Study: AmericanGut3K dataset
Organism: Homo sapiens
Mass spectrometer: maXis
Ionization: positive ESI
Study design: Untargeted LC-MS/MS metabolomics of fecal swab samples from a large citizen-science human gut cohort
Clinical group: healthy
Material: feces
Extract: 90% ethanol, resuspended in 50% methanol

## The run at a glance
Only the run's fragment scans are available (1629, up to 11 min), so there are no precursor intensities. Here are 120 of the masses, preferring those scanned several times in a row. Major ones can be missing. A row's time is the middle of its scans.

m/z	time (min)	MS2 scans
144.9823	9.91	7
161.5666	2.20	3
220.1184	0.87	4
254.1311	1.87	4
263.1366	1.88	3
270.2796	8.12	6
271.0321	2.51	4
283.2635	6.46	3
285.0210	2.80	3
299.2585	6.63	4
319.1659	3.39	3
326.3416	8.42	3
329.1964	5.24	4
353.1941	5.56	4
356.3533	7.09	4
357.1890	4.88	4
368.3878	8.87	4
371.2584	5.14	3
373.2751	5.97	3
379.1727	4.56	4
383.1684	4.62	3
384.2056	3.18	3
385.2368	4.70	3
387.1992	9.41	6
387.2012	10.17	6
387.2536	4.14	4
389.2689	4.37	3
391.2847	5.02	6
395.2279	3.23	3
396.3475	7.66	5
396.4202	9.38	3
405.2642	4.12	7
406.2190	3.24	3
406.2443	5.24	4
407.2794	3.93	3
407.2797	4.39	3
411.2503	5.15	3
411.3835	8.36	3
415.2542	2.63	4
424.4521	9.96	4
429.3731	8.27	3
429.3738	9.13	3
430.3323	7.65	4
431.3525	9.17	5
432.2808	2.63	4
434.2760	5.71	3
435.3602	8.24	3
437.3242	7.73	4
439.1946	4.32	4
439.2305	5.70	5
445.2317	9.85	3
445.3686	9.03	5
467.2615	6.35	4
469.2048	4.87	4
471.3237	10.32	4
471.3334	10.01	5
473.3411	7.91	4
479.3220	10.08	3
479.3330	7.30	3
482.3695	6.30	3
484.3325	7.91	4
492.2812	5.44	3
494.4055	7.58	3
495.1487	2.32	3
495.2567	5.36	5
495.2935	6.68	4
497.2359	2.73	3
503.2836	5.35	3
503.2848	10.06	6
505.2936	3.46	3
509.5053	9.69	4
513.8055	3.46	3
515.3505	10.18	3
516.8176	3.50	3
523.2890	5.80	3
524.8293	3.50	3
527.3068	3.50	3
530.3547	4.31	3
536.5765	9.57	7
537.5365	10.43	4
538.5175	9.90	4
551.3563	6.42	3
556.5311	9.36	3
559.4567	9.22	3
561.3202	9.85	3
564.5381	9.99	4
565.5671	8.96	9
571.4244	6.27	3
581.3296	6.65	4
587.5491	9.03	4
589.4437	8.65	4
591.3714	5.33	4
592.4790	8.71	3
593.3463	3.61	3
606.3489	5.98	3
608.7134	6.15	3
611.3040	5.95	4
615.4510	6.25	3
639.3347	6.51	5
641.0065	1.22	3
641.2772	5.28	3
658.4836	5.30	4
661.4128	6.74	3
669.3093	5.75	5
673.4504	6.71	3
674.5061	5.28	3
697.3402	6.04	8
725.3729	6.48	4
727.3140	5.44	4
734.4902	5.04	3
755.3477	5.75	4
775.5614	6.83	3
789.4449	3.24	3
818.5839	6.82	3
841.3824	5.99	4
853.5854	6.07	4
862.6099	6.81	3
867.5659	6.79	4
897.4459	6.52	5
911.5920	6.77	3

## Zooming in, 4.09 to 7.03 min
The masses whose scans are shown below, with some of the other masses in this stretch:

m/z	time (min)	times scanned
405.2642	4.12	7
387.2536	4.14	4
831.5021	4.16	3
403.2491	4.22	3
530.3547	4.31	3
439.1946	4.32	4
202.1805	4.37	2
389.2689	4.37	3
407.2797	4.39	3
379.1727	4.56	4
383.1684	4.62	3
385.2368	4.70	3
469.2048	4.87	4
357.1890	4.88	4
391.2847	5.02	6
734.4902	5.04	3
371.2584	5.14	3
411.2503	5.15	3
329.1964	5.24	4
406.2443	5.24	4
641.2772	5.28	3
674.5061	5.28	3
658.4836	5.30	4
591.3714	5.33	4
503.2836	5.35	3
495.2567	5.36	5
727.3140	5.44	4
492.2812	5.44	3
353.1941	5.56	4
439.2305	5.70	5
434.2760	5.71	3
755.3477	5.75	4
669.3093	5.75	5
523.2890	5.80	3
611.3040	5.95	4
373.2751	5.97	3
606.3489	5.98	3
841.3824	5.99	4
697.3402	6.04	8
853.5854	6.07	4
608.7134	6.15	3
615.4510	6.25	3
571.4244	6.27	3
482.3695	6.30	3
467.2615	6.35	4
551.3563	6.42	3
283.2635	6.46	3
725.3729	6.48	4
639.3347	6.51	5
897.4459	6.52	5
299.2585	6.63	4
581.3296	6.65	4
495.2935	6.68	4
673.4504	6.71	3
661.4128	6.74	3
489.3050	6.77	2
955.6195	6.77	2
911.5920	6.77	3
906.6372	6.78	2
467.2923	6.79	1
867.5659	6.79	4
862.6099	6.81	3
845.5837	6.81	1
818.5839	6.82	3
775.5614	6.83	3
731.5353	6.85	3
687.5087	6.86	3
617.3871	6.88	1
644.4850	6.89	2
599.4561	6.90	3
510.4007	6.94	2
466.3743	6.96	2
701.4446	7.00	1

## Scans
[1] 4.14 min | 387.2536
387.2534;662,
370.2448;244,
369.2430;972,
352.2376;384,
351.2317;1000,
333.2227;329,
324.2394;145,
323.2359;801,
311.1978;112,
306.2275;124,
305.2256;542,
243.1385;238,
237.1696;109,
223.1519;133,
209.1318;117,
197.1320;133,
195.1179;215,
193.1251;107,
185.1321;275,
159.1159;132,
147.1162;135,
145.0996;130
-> Fragment formulas: 369.2430 C24H33O3+, 351.2317 C24H31O2+, 323.2359 C23H31O+, 305.2256 C23H29+. The ion is C24H35O4+. Confidence 1.00.

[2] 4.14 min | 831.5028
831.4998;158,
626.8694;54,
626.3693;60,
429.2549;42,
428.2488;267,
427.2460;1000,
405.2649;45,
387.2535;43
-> The ion is C48H72NaO10+. Confidence 0.91.

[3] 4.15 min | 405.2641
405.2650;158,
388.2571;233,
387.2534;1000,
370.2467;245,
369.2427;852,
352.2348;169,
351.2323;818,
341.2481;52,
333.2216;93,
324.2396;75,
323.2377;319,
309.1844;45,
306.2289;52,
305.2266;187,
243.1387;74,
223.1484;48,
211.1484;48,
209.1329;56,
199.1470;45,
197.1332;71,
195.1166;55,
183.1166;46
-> Fragment formulas: 387.2534 C24H35O4+, 369.2427 C24H33O3+, 351.2323 C24H31O2+, 333.2216 C24H29O+, 323.2377 C23H31O+, 305.2266 C23H29+. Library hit: 3a-7,12-diketo-cholanic-acid; C24H36O5; [M+H]+; CC(CCC(=O)O)C1CCC2C3C(=O)CC4CC(O)CCC4(C)C3CC(=O)C12C. A positional isomer or stereoisomer could give the same spectrum.

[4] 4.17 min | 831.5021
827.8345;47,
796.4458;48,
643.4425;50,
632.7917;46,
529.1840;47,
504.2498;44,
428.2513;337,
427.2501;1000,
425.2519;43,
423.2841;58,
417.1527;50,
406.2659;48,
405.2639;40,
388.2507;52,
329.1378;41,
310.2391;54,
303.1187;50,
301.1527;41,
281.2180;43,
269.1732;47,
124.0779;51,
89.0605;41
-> Elutes with scan 3, and the two masses fit one molecule, C24H36O5, as [M+H]+ there and [2M+Na]+ here. That would make the ion C48H72NaO10+.
Chance of each structure for C24H36O5 [2M+Na]+: 7alpha,12alpha-dihydroxy-3-oxochol-4-en-24-oate, CC(CCC(=O)O)C1CCC2C3C(O)CC4=CC(=O)CCC4(C)C3CC(O)C12C: 7%; Lucidone C, CC(=O)C1CC(O)C2(C)C3=C(C(=O)CC12C)C1(C)CCC(O)C(C)(C)C1CC3O: 3%; none of these: 90%

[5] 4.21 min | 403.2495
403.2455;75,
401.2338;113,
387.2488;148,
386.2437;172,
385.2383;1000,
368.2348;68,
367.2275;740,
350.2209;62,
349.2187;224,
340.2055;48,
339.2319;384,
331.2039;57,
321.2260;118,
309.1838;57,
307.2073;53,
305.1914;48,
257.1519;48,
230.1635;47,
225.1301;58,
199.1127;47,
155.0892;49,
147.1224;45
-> The precursor loses H2O (water) to 385.2383, H4O2 (two waters) to 367.2275. [M+H]+ of C24H34O5. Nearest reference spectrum Dehydrocholic acid, CC(CCC(=O)O)C1CCC2C3C(=O)CC4CC(=O)CCC4(C)C3CC(=O)C12C; the fit is partial, so an isomer is as likely.

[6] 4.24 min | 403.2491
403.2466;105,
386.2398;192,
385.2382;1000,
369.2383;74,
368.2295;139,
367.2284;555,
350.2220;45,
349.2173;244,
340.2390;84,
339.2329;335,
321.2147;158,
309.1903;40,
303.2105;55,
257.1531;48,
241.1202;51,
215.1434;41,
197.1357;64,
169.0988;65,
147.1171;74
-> Fragments: 385.2382 C24H33O4+, 367.2284 C24H31O3+. [M+H]+ of C24H34O5. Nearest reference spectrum Dehydrocholic acid, CC(CCC(=O)O)C1CCC2C3C(=O)CC4CC(=O)CCC4(C)C3CC(=O)C12C; the fit is partial, so an isomer is as likely.

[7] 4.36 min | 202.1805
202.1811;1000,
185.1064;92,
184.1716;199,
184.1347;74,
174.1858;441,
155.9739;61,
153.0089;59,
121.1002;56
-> Peaks explained: 174.1858 C10H24NO+, 121.1002 C9H13+. Ion C11H24NO2+, likely [M+H]+ of C11H23NO2; structure open. Confidence 0.95.
Chance of each structure for C11H23NO2 [M+H]+: 11-aminoundecanoicacid, NCCCCCCCCCCC(=O)O: 35%; none of these: 65%

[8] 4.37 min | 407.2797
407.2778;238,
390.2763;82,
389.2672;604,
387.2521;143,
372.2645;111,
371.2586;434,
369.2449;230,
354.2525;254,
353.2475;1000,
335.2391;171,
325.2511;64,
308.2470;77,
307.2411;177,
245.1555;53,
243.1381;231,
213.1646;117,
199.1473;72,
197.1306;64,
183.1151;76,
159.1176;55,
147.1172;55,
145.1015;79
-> Neutral losses: H4O2 (two waters) to 371.2586. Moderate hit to 3-alpha-7-beta-12-keto, CC(CCC(=O)O)C1CCC2C3C(O)CC4CC(O)CCC4(C)C3CC(=O)C12C; C24H38O5 as [M+H]+. The formula is firmer than the structure.

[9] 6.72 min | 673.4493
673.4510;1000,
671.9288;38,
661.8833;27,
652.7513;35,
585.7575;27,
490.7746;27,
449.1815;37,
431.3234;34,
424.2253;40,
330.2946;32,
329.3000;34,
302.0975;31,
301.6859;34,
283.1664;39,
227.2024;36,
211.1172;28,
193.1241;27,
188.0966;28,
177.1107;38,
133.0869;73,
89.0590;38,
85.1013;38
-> Best ion formula, uncertain: C36H65O11+. This scan alone may not settle the call.

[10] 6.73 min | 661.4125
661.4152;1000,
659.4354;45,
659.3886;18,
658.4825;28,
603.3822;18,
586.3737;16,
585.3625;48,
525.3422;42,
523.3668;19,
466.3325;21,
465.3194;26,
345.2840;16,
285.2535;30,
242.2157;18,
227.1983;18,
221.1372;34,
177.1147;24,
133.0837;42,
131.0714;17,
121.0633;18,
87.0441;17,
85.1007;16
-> Best ion formula, uncertain: C34H61O12+. This scan alone may not settle the call.

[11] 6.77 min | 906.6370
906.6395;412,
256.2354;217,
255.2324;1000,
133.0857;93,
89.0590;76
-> Assigned ions: 255.2324 C16H31O2+, 133.0857 C6H13O3+, 89.0590 C4H9O2+. Likely CCCCCCCCCCCCCC(=O)OCCOCCOCCOCCOCCOCCOCCOCCOCCOCCOCCOCCOCCOCCOCCO or a close isomer (C44H88O17, [M+NH4]+). Confidence 0.78.

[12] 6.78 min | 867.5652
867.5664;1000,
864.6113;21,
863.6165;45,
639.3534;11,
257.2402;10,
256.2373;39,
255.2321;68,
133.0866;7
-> Best ion formula, uncertain: C42H84NaO16+. Another ion of the same compound would help confirm this.

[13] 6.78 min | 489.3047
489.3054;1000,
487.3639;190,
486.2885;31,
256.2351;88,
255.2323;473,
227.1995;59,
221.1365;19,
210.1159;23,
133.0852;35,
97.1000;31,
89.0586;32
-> Best ion formula, uncertain: C25H45O9+. This spectrum alone may not be enough to confirm it. Confidence 0.74.

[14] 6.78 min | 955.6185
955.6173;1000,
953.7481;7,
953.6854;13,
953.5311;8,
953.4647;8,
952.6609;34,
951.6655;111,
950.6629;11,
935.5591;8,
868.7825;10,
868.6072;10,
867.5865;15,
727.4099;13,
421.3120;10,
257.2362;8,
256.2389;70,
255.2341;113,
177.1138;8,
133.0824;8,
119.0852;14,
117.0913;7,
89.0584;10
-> The ion is C46H92NaO18+. Another ion of the same compound would help confirm this.

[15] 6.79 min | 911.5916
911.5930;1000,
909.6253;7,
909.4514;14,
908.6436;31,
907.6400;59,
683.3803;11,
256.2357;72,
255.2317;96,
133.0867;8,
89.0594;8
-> Appears at about the same time as scan 11, and together they fit one molecule, C44H88O17, as [M+NH4]+ there and [M+Na]+ here. Fragments: 683.3803 C30H60NaO15+, 255.2317 C16H31O2+, 89.0594 C4H9O2+. Likely CCCCCCCCCCCCCC(=O)OCCOCCOCCOCCOCCOCCOCCOCCOCCOCCOCCOCCOCCOCCOCCO or a close isomer (C44H88O17, [M+Na]+).

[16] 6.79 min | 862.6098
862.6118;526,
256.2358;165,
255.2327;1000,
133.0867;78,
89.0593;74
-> Fragment formulas: 255.2327 C16H31O2+, 133.0867 C6H13O3+, 89.0593 C4H9O2+. Likely CCCCCCCCCCCCCC(=O)OCCOCCOCCOCCOCCOCCOCCOCCOCCOCCOCCOCCOCCOCCO or a close isomer (C42H84O16, [M+NH4]+). Confidence 0.78. Class: Fatty Acyls.

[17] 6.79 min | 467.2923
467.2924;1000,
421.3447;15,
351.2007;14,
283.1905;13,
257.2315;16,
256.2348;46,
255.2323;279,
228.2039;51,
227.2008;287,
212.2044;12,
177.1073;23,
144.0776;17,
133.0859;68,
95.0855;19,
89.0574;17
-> [M+Na]+ of C31H40O2; best candidate, uncertain: Menaquinone-4, CC(C)=CCCC(C)=CCCC(C)=CCCC(C)=CCC1=C(C)C(=O)c2ccccc2C1=O. This scan alone may not settle the call. Confidence 0.53.
Chance of each structure for C31H40O2 [M+Na]+: Menaquinone-4, CC(C)=CCCC(C)=CCCC(C)=CCCC(C)=CCC1=C(C)C(=O)c2ccccc2C1=O: 53%; none of these: 47%

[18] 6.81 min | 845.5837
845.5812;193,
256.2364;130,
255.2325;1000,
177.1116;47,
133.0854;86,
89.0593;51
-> Comes out with scan 16, and together they fit one molecule, C42H84O16, as [M+NH4]+ there and [M+H]+ here. Assigned ions: 255.2325 C16H31O2+, 177.1116 C8H17O4+, 133.0854 C6H13O3+, 89.0593 C4H9O2+. Tentatively CCCCCCCCCCCCCC(=O)OCCOCCOCCOCCOCCOCCOCCOCCOCCOCCOCCOCCOCCOCCO or a related isomer (C42H84O16, [M+H]+). Confidence 0.62.

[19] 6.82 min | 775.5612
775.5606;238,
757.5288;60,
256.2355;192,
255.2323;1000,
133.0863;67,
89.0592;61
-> Best ion formula, uncertain: C39H81O14+. The selected precursor is its M+2 isotope peak. Confidence 0.67.

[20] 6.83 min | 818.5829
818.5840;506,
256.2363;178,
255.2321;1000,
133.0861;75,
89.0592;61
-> Fragment formulas: 255.2321 C16H31O2+, 133.0861 C6H13O3+, 89.0592 C4H9O2+. Likely CCCCCCCCCCCCCC(=O)OCCOCCOCCOCCOCCOCCOCCOCCOCCOCCOCCOCCOCCO or a close isomer (C40H80O15, [M+NH4]+). Confidence 0.78. Class: Fatty Acyls.

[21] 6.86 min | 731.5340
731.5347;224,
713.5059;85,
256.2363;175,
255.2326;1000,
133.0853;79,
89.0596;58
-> Best ion formula, uncertain: C37H77O13+. The selected precursor is its M+2 isotope peak. Confidence 0.69.

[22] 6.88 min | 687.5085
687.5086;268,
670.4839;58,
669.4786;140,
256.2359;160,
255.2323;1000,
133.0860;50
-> Best ion formula, uncertain: C35H73O12+. The selected precursor is its M+2 isotope peak. Confidence 0.71.

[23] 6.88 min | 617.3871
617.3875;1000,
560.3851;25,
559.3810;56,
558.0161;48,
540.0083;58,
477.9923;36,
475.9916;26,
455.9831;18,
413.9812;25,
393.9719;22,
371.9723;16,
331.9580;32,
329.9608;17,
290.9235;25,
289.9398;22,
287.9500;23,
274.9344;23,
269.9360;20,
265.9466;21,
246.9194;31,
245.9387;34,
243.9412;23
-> Best ion formula, uncertain: C30H58NaO11+. This scan alone may not settle the call.

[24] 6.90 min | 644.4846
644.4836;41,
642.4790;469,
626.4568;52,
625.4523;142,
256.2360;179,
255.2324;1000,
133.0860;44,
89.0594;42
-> Best ion formula, uncertain: C34H71KNO7+. Another ion of the same compound would help confirm this. Confidence 0.73.

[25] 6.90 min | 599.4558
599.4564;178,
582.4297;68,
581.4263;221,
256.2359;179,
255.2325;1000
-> Best ion formula, uncertain: C31H65O10+. The selected precursor is its M+2 isotope peak. Confidence 0.69.

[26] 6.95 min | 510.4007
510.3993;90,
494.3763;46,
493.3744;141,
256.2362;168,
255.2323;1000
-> Assigned ions: 493.3744 C26H53O8+, 255.2323 C16H31O2+. Tentatively CCCCCCCCCCCCCC(=O)OCCOCCOCCOCCOCCOCCO or a related isomer (C26H52O8, [M+NH4]+). Confidence 0.60. Class: Fatty Acyls.

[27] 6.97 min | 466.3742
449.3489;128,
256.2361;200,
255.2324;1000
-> Assigned product ions: 449.3489 C24H49O7+, 255.2324 C16H31O2+. Tentatively CCCCCCCCCCCCCC(=O)OCCOCCOCCOCCOCCO or a related isomer (C24H48O7, [M+NH4]+). Confidence 0.67.

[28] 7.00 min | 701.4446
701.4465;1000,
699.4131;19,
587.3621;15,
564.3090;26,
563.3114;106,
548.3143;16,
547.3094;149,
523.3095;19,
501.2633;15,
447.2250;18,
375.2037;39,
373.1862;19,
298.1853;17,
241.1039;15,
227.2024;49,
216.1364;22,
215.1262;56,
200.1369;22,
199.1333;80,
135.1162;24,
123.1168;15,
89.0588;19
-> Ion C35H66NaO12+, likely [M+Na]+ of C35H66O12; structure open. Another ion of the same compound would help confirm this. Confidence 0.78.

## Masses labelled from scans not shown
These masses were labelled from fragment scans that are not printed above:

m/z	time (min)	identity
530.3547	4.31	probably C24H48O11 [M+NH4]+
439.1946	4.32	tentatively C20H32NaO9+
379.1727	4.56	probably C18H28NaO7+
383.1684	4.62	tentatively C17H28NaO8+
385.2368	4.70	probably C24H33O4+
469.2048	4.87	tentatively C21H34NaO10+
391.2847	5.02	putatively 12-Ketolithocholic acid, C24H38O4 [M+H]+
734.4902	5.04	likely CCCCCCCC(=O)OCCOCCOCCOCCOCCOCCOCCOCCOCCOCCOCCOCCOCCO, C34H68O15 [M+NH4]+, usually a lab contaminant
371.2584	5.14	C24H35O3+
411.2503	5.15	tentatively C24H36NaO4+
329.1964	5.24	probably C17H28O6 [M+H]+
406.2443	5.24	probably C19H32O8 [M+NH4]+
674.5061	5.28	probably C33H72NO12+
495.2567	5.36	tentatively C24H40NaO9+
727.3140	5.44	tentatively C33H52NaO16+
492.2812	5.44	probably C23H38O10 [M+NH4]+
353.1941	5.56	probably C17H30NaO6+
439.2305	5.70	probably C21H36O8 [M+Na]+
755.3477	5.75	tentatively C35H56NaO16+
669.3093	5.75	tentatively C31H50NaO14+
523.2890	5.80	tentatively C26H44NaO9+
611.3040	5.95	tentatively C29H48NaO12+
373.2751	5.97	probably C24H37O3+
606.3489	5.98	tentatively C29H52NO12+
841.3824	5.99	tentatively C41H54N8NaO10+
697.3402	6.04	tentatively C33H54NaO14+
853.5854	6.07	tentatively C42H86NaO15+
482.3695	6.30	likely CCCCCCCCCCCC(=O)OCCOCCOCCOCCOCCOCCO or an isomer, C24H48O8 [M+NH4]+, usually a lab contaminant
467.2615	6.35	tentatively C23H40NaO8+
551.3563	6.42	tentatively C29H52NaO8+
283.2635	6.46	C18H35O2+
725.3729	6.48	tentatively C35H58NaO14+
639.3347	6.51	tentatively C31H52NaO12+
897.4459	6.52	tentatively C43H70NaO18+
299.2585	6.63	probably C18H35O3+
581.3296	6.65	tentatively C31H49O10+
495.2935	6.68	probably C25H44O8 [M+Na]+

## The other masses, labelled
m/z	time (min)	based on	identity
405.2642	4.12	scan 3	putatively 3a-7,12-diketo-cholanic-acid, C24H36O5 [M+H]+
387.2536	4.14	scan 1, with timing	probably [M+H-H2O]+ of the molecule that gives 405.2642 (putatively 3a-7,12-diketo-cholanic-acid)
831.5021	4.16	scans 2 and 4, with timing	probably [2M+Na]+ of the molecule that gives 405.2642 (putatively 3a-7,12-diketo-cholanic-acid)
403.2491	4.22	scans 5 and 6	tentatively Dehydrocholic acid or an isomer, C24H34O5 [M+H]+
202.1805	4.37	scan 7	probably C11H23NO2 [M+H]+
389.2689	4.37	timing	probably [M+H-H2O]+ of the molecule that gives 407.2797 (tentatively 3-alpha-7-beta-12-keto or an isomer)
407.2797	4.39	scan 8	tentatively 3-alpha-7-beta-12-keto or an isomer, C24H38O5 [M+H]+
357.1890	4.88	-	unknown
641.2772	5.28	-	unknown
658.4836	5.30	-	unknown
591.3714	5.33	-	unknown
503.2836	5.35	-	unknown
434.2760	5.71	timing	probably [M+NH4]+ of the molecule that gives 439.2305 (C21H36O8)
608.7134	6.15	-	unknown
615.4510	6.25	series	likely an ethoxylated polymer, in a series with steps of C2H4O
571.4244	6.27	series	likely an ethoxylated polymer, in a series with steps of C2H4O
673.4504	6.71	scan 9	tentatively C36H65O11+
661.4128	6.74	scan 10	tentatively C34H61O12+, in a PEG-type series, so probably a contaminant
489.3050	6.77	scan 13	tentatively C25H45O9+
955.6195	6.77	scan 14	probably C46H92NaO18+
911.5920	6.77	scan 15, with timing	probably [M+Na]+ of the molecule that gives 906.6372 (C44H88O17), usually a lab contaminant
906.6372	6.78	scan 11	likely CCCCCCCCCCCCCC(=O)OCCOCCOCCOCCOCCOCCOCCOCCOCCOCCOCCOCCOCCOCCOCCO or an isomer, C44H88O17 [M+NH4]+, usually a lab contaminant
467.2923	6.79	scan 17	tentatively Menaquinone-4, C31H40O2 [M+Na]+
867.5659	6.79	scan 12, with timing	probably [M+Na]+ of the molecule that gives 862.6099 (C42H84O16), usually a lab contaminant
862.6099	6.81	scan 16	likely CCCCCCCCCCCCCC(=O)OCCOCCOCCOCCOCCOCCOCCOCCOCCOCCOCCOCCOCCOCCO or an isomer, C42H84O16 [M+NH4]+, usually a lab contaminant
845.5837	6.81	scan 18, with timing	probably [M+H]+ of the molecule that gives 862.6099 (C42H84O16), usually a lab contaminant
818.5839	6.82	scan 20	likely CCCCCCCCCCCCCC(=O)OCCOCCOCCOCCOCCOCCOCCOCCOCCOCCOCCOCCOCCO or an isomer, C40H80O15 [M+NH4]+, usually a lab contaminant
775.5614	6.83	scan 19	perhaps an isotope peak of C39H81O14+
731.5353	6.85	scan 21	perhaps an isotope peak of C37H77O13+
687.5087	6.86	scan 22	perhaps an isotope peak of C35H73O12+
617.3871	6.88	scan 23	tentatively C30H58NaO11+, in a PEG-type series, so probably a contaminant
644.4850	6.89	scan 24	tentatively C34H71KNO7+
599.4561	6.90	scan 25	perhaps an isotope peak of C31H65O10+
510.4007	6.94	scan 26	tentatively CCCCCCCCCCCCCC(=O)OCCOCCOCCOCCOCCOCCO or an isomer, C26H52O8 [M+NH4]+, usually a lab contaminant
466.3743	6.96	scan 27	tentatively CCCCCCCCCCCCCC(=O)OCCOCCOCCOCCOCCO or an isomer, C24H48O7 [M+NH4]+, usually a lab contaminant
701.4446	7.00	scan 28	probably C35H66O12 [M+Na]+

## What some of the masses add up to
- At 4.12 min, 3 masses probably come from one molecule, putatively 3a-7,12-diketo-cholanic-acid (C24H36O5): 405.2642 [M+H]+, 387.2536 [M+H-H2O]+ and 831.5021 [2M+Na]+.
- At 4.39 min, 2 masses probably come from one molecule, tentatively 3-alpha-7-beta-12-keto or an isomer (C24H38O5): 407.2797 [M+H]+ and 389.2689 [M+H-H2O]+.
- At 5.70 min, 2 masses probably come from one molecule, C21H36O8: 439.2305 [M+Na]+ and 434.2760 [M+NH4]+.
- At 6.78 min, 2 masses probably come from one molecule, likely CCCCCCCCCCCCCC(=O)OCCOCCOCCOCCOCCOCCOCCOCCOCCOCCOCCOCCOCCOCCOCCO or an isomer (C44H88O17), usually a lab contaminant: 906.6372 [M+NH4]+ and 911.5920 [M+Na]+.
- At 6.81 min, 3 masses probably come from one molecule, likely CCCCCCCCCCCCCC(=O)OCCOCCOCCOCCOCCOCCOCCOCCOCCOCCOCCOCCOCCOCCO or an isomer (C42H84O16), usually a lab contaminant: 862.6099 [M+NH4]+, 845.5837 [M+H]+ and 867.5659 [M+Na]+.